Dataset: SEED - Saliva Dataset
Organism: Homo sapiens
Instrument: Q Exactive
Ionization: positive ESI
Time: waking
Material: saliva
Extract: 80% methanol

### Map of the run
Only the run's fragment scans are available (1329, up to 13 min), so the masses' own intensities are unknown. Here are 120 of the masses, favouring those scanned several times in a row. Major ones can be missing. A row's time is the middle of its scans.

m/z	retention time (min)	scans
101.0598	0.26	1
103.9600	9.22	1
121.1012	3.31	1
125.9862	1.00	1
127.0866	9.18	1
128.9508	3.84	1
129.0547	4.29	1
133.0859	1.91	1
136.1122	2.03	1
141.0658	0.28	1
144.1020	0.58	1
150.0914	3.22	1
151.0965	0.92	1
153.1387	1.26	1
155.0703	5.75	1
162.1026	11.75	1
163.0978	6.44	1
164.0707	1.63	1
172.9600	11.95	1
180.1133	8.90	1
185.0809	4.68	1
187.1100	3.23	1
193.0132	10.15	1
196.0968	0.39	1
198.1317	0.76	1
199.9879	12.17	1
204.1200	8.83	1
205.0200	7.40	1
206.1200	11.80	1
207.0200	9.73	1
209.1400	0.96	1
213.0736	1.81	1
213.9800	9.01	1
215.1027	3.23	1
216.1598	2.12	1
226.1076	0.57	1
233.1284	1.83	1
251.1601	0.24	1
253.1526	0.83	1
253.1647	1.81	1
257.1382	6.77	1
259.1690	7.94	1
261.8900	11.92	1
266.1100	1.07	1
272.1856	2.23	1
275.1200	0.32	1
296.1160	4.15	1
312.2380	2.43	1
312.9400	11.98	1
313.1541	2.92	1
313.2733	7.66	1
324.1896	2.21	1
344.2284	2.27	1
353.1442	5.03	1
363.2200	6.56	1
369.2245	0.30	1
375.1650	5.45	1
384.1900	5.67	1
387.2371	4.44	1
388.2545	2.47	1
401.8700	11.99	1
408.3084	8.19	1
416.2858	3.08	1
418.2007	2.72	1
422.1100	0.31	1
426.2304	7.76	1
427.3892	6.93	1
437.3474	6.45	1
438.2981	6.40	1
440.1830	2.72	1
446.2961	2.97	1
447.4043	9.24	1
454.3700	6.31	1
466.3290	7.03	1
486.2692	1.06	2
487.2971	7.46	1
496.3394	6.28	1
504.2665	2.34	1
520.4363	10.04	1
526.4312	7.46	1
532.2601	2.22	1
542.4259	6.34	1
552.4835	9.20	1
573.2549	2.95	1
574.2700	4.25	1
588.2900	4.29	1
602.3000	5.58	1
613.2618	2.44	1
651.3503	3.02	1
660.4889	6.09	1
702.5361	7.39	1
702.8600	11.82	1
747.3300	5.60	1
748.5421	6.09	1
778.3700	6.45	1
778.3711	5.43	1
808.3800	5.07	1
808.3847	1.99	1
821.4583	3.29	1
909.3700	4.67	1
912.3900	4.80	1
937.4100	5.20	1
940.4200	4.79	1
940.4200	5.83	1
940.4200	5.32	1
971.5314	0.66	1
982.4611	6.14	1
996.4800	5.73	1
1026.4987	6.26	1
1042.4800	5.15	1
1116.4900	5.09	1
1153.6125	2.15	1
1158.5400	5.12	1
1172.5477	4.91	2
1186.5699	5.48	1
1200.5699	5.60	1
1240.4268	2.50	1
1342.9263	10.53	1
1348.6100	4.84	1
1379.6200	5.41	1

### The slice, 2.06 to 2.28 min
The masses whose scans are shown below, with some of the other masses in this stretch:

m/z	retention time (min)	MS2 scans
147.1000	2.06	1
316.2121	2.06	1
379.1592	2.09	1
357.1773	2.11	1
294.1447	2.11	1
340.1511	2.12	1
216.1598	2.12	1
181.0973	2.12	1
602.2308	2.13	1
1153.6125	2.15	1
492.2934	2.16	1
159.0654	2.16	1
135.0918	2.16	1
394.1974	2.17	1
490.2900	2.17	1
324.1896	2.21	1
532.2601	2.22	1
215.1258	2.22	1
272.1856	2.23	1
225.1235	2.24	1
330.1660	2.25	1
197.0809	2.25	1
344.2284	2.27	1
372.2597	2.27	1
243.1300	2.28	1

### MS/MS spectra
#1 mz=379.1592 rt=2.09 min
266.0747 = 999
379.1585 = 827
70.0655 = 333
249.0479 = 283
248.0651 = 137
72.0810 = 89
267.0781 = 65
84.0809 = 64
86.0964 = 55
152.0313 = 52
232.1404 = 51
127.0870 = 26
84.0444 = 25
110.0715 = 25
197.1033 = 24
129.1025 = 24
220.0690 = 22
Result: Tentative composition C15H24N4NaO6+. Estimated probability 0.54.
Peak assignments: 70.0655: C4H8N+ | 72.0810: C4H10N+ | 84.0809: C5H10N+ | 86.0964: C5H12N+ | 152.0313: C5H7NNaO3+ | 248.0651: C9H11N3NaO4+ | 249.0479: C9H10N2NaO5+ | 266.0747: C9H13N3NaO5+ | 379.1585: C15H24N4NaO6+ precursor

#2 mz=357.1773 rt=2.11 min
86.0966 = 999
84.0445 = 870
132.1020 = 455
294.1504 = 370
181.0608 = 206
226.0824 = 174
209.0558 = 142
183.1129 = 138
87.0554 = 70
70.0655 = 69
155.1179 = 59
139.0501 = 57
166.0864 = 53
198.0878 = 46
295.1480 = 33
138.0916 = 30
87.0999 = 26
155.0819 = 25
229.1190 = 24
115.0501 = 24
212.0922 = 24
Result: Ion C15H25N4O6+, likely [M+H]+ of C15H24N4O6; structure open. Estimated probability 0.99.
Peak assignments: 70.0655: C4H8N+ | 84.0445: C4H6NO+ | 86.0966: C5H12N+ | 87.0554: C3H7N2O+ | 132.1020: C6H14NO2+ | 139.0501: C6H7N2O2+ | 155.1179: C8H15N2O+ | 166.0864: C9H12NO2+ | 181.0608: C8H9N2O3+ | 183.1129: C9H15N2O2+ | 198.0878: C8H12N3O3+ | 209.0558: C9H9N2O4+ | 226.0824: C9H12N3O4+

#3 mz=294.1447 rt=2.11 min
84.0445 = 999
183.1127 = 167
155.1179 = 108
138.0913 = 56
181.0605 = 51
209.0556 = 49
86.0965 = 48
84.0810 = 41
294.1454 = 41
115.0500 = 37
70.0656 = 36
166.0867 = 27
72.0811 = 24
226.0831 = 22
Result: The ion is C14H20N3O4+. Estimated probability 0.99.
Peak assignments: 84.0445: C4H6NO+ | 84.0810: C5H10N+ | 86.0965: C5H12N+ | 138.0913: C8H12NO+ | 155.1179: C8H15N2O+ | 181.0605: C8H9N2O3+ | 183.1127: C9H15N2O2+ | 209.0556: C9H9N2O4+ loss of C5H11N | 294.1454: C14H20N3O4+ precursor

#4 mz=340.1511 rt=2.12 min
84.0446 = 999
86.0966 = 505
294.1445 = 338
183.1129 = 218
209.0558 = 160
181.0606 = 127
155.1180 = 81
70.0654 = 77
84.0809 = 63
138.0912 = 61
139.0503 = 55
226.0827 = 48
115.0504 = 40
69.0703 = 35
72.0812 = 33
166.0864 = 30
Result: Tentative composition C15H22N3O6+. Estimated probability 0.58.
Peak assignments: 70.0654: C4H8N+ | 84.0446: C4H6NO+ | 84.0809: C5H10N+ | 86.0966: C5H12N+ | 115.0504: C4H7N2O2+ | 138.0912: C8H12NO+ | 139.0503: C6H7N2O2+ | 155.1180: C8H15N2O+ | 181.0606: C8H9N2O3+ | 183.1129: C9H15N2O2+ | 209.0558: C9H9N2O4+ | 226.0827: C9H12N3O4+ | 294.1445: C14H20N3O4+ loss of CH2O2

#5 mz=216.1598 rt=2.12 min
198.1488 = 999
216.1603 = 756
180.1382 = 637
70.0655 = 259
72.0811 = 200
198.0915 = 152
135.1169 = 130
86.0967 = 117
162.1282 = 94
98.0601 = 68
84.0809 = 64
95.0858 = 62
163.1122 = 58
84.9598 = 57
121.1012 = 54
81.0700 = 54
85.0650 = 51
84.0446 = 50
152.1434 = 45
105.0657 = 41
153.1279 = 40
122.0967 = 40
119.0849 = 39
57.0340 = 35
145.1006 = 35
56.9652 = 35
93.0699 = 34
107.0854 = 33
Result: Ion C11H22NO3+, likely [M+H]+ of C11H21NO3; structure open. Estimated probability 0.89.
Peak assignments: 70.0655: C4H8N+ | 72.0811: C4H10N+ | 81.0700: C6H9+ | 84.0446: C4H6NO+ | 84.0809: C5H10N+ | 85.0650: C5H9O+ | 86.0967: C5H12N+ | 95.0858: C7H11+ | 98.0601: C5H8NO+ | 121.1012: C9H13+ | 135.1169: C10H15+ | 152.1434: C10H18N+ loss of CH2O2 + H2O | 162.1282: C11H16N+ loss of 3 H2O | 163.1122: C11H15O+ loss of 2 H2O + NH3 | 180.1382: C11H18NO+ loss of 2 H2O | 198.1488: C11H20NO2+ loss of H2O | 216.1603: C11H22NO3+ precursor

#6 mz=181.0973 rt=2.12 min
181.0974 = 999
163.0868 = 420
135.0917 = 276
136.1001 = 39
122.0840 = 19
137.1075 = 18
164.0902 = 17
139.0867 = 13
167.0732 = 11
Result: The ion is C9H13N2O2+. Estimated probability 1.00.
Peak assignments: 135.0917: C8H11N2+ loss of CH2O2 | 137.1075: C8H13N2+ loss of CO2 | 163.0868: C9H11N2O+ loss of H2O | 181.0974: C9H13N2O2+ precursor

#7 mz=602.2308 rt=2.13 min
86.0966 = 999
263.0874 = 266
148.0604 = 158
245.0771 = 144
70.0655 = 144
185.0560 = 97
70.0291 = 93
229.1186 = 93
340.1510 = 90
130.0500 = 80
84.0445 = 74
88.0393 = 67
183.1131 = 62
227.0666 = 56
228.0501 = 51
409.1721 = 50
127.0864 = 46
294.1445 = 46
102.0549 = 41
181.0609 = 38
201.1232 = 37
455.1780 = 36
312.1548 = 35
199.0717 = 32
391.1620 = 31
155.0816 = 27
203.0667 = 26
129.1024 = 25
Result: Ion C24H36N5O13+, likely [M+H]+ of C24H35N5O13; structure open. Estimated probability 0.96. Likely class: Polypeptides.
Peak assignments: 70.0291: C3H4NO+ | 70.0655: C4H8N+ | 84.0445: C4H6NO+ | 86.0966: C5H12N+ | 88.0393: C3H6NO2+ | 102.0549: C4H8NO2+ | 127.0864: C6H11N2O+ | 130.0500: C5H8NO3+ | 148.0604: C5H10NO4+ | 183.1131: C9H15N2O2+ | 185.0560: C7H9N2O4+ | 227.0666: C9H11N2O5+ | 228.0501: C9H10NO6+ | 229.1186: C10H17N2O4+ | 245.0771: C9H13N2O6+ | 263.0874: C9H15N2O7+ | 294.1445: C14H20N3O4+ | 340.1510: C15H22N3O6+

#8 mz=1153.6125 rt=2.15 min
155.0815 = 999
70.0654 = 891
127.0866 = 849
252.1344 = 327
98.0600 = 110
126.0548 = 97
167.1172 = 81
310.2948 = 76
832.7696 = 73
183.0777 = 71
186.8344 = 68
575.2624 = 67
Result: Fragments with one fitting formula: 155.0815 C7H11N2O2+, 127.0866 C6H11N2O+, 126.0548 C6H8NO2+, 98.0600 C5H8NO+, 70.0654 C4H8N+. Formula: undetermined. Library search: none.

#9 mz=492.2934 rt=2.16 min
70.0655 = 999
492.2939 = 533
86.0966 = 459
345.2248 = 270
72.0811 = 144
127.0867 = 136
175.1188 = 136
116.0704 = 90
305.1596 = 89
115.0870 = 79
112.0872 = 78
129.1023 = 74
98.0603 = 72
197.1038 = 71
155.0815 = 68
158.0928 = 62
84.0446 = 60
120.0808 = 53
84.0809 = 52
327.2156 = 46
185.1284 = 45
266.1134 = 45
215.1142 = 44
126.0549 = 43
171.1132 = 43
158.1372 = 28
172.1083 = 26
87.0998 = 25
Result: Ion C23H38N7O5+, likely [M+H]+ of C23H37N7O5; structure open. Estimated probability 0.96. Likely class: Polypeptides.
Peak assignments: 70.0655: C4H8N+ | 72.0811: C4H10N+ | 84.0446: C4H6NO+ | 84.0809: C5H10N+ | 86.0966: C5H12N+ | 98.0603: C5H8NO+ | 112.0872: C5H10N3+ | 115.0870: C5H11N2O+ | 116.0704: C5H10NO2+ | 120.0808: C8H10N+ | 126.0549: C6H8NO2+ | 127.0867: C6H11N2O+ | 129.1023: C6H13N2O+ | 155.0815: C7H11N2O2+ | 158.0928: C6H12N3O2+ | 171.1132: C8H15N2O2+ | 175.1188: C6H15N4O2+ | 185.1284: C9H17N2O2+ | 197.1038: C8H13N4O2+ | 215.1142: C8H15N4O3+ | 266.1134: C12H16N3O4+ | 345.2248: C14H29N6O4+ | 492.2939: C23H38N7O5+ precursor
Structure candidates for C23H37N7O5 [M+H]+, most likely first: 17% CCC(C)C(N)C(=O)NCC(=O)NC(CCCNC(=N)N)C(=O)NC(Cc1ccccc1)C(=O)O (in silico) | 83% none of these

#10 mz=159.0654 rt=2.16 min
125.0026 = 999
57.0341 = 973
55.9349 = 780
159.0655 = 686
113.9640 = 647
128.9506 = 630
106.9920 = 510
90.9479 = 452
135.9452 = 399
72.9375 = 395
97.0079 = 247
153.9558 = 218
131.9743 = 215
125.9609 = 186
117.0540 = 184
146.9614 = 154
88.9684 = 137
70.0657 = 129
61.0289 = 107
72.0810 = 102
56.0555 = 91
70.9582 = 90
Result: Mass differences fit C2H2O to 117.0540. Fragments with one fitting formula: 61.0289 C2H5O2+, 57.0341 C3H5O+. Formula: undetermined. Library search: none.

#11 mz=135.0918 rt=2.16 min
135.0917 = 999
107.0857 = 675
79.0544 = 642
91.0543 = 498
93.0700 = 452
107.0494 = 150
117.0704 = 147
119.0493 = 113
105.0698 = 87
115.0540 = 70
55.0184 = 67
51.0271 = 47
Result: The ion is C8H11N2+. Estimated probability 0.95.
Peak assignments: 79.0544: C6H7+ loss of C2H4N2 | 91.0543: C7H7+ loss of CH4N2 | 93.0700: C7H9+ loss of CH2N2 | 135.0917: C8H11N2+ precursor

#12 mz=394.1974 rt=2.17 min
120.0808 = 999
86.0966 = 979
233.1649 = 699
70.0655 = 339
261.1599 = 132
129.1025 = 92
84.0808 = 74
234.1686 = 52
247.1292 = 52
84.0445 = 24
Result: Tentatively Ile-Phe-Asp, CCC(C)C(N)C(=O)NC(Cc1ccccc1)C(=O)NC(CC(=O)O)C(=O)O or a related isomer (C19H27N3O6, [M+H]+). Estimated probability 0.51. Likely class: Carboxylic acids and derivatives.
Peak assignments: 70.0655: C4H8N+ | 84.0808: C5H10N+ | 86.0966: C5H12N+ | 120.0808: C8H10N+ | 129.1025: C6H13N2O+ | 233.1649: C14H21N2O+ | 247.1292: C10H19N2O5+ | 261.1599: C15H21N2O2+

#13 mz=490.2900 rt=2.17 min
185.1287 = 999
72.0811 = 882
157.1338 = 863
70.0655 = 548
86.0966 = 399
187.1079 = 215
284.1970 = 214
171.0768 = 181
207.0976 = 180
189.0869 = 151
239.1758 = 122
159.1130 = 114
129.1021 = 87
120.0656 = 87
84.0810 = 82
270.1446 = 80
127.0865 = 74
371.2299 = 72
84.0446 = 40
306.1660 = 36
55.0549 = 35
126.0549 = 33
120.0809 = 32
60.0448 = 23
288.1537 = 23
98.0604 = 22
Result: Fragments with one fitting formula: 171.0768 C7H11N2O3+, 159.1130 C7H15N2O2+, 157.1338 C8H17N2O+, 129.1021 C6H13N2O+, 127.0865 C6H11N2O+, 120.0656 C4H10NO3+, 86.0966 C5H12N+, 84.0810 C5H10N+, 72.0811 C4H10N+, 70.0655 C4H8N+. Formula: undetermined. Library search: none.

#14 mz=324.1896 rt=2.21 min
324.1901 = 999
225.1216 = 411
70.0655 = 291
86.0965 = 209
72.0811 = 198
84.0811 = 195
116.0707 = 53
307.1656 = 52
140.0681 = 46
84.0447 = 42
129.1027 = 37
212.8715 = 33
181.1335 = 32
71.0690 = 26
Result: Tentative composition C14H27N3NaO4+. Estimated probability 0.61.
Peak assignments: 70.0655: C4H8N+ | 72.0811: C4H10N+ | 84.0447: C4H6NO+ | 84.0811: C5H10N+ | 86.0965: C5H12N+ | 116.0707: C5H10NO2+ | 129.1027: C6H13N2O+ | 140.0681: C5H11NNaO2+ | 181.1335: C10H17N2O+ | 225.1216: C9H18N2NaO3+ loss of C5H9NO | 324.1901: C14H27N3NaO4+ precursor

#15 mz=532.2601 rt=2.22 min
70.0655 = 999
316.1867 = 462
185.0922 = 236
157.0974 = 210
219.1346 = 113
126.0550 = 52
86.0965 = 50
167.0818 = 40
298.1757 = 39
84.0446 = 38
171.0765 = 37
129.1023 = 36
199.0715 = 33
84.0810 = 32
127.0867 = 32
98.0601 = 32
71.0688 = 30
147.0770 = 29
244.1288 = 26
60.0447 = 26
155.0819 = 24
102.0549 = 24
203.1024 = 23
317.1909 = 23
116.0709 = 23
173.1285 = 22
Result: Ion C22H38N5O10+, likely [M+H]+ of C22H37N5O10; structure open. Estimated probability 0.98. Likely class: Polypeptides.
Peak assignments: 70.0655: C4H8N+ | 86.0965: C5H12N+ | 126.0550: C6H8NO2+ | 157.0974: C7H13N2O2+ | 167.0818: C8H11N2O2+ | 185.0922: C8H13N2O3+ | 219.1346: C9H19N2O4+ | 316.1867: C14H26N3O5+

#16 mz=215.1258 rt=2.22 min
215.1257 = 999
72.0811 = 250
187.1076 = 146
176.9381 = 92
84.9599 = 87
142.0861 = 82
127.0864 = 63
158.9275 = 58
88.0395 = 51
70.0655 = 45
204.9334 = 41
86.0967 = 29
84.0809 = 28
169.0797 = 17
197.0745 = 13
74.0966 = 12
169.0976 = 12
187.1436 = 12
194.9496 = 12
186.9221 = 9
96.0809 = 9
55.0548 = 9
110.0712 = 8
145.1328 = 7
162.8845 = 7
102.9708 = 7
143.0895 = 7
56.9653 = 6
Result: Likely inorganic or metal-containing ion. This scan alone may not settle the call. Estimated probability 0.78.

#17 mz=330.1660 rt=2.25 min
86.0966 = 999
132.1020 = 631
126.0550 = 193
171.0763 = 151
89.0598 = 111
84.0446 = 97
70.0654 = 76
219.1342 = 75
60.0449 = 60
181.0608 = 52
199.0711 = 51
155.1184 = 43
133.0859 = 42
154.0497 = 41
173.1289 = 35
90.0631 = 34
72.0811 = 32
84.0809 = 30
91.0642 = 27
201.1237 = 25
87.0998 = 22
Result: Ion C14H24N3O6+, likely [M+H]+ of C14H23N3O6; structure open. Estimated probability 0.76. Likely class: Carboxylic acids and derivatives.
Peak assignments: 60.0449: C2H6NO+ | 70.0654: C4H8N+ | 84.0446: C4H6NO+ | 86.0966: C5H12N+ | 89.0598: C4H9O2+ | 126.0550: C6H8NO2+ | 132.1020: C6H14NO2+ | 133.0859: C6H13O3+ | 154.0497: C7H8NO3+ | 155.1184: C8H15N2O+ | 171.0763: C7H11N2O3+ | 181.0608: C8H9N2O3+ | 199.0711: C8H11N2O4+ | 219.1342: C9H19N2O4+
Structure candidates for C14H23N3O6 [M+H]+, most likely first: 7% CC(C)CC(NC(=O)C(CO)NC(=O)C1CCC(=O)N1)C(=O)O (in silico) | 7% CCC(C)C(NC(=O)C(CO)NC(=O)C1CCC(=O)N1)C(=O)O (in silico) | 86% none of these

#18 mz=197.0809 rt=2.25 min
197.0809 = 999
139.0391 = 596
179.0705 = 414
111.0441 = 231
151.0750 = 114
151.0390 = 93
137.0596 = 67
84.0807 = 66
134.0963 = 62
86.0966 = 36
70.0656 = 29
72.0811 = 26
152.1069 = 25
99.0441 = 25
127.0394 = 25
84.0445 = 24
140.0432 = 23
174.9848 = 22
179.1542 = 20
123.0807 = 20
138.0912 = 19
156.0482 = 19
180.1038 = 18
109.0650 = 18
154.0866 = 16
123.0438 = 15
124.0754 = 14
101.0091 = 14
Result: Level 4: C10H12O4 | [M+H]+.
Peak assignments: 99.0441: C5H7O2+ loss of C5H6O2 | 111.0441: C6H7O2+ loss of C4H6O2 | 127.0394: C6H7O3+ loss of C4H6O | 137.0596: C8H9O2+ loss of C2H4O2 | 139.0391: C7H7O3+ loss of C3H6O | 151.0390: C8H7O3+ loss of C2H6O | 151.0750: C9H11O2+ loss of CH2O2 | 179.0705: C10H11O3+ loss of H2O | 197.0809: C10H13O4+ precursor

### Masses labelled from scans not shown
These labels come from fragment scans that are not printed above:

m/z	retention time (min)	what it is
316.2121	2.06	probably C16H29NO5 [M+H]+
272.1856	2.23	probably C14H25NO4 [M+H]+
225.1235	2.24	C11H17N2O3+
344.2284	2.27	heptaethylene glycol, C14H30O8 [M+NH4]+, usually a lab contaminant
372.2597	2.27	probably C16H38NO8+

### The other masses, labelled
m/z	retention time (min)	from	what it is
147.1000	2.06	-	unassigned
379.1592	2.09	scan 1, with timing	probably [M+Na]+ of the molecule that gives 357.1773 (C15H24N4O6)
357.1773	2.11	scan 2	probably C15H24N4O6 [M+H]+
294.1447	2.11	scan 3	C14H20N3O4+
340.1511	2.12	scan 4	tentatively C15H22N3O6+
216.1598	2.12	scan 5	probably C11H21NO3 [M+H]+
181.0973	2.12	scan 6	C9H13N2O2+
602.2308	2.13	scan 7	probably C24H35N5O13 [M+H]+
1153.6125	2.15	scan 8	unassigned
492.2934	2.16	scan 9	probably C23H37N7O5 [M+H]+
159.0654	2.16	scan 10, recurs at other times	unassigned (perhaps background, or a peak's tail)
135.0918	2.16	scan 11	C8H11N2+
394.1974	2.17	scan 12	tentatively Ile-Phe-Asp or an isomer, C19H27N3O6 [M+H]+
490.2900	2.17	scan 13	unassigned
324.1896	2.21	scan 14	tentatively C14H27N3NaO4+
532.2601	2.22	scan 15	probably C22H37N5O10 [M+H]+
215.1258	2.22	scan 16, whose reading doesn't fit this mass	unassigned
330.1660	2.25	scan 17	probably C14H23N3O6 [M+H]+
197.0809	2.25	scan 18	probably C10H12O4 [M+H]+
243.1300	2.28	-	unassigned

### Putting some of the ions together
- At 2.11 min, 2 masses probably come from one molecule, C15H24N4O6: 357.1773 [M+H]+ and 379.1592 [M+Na]+.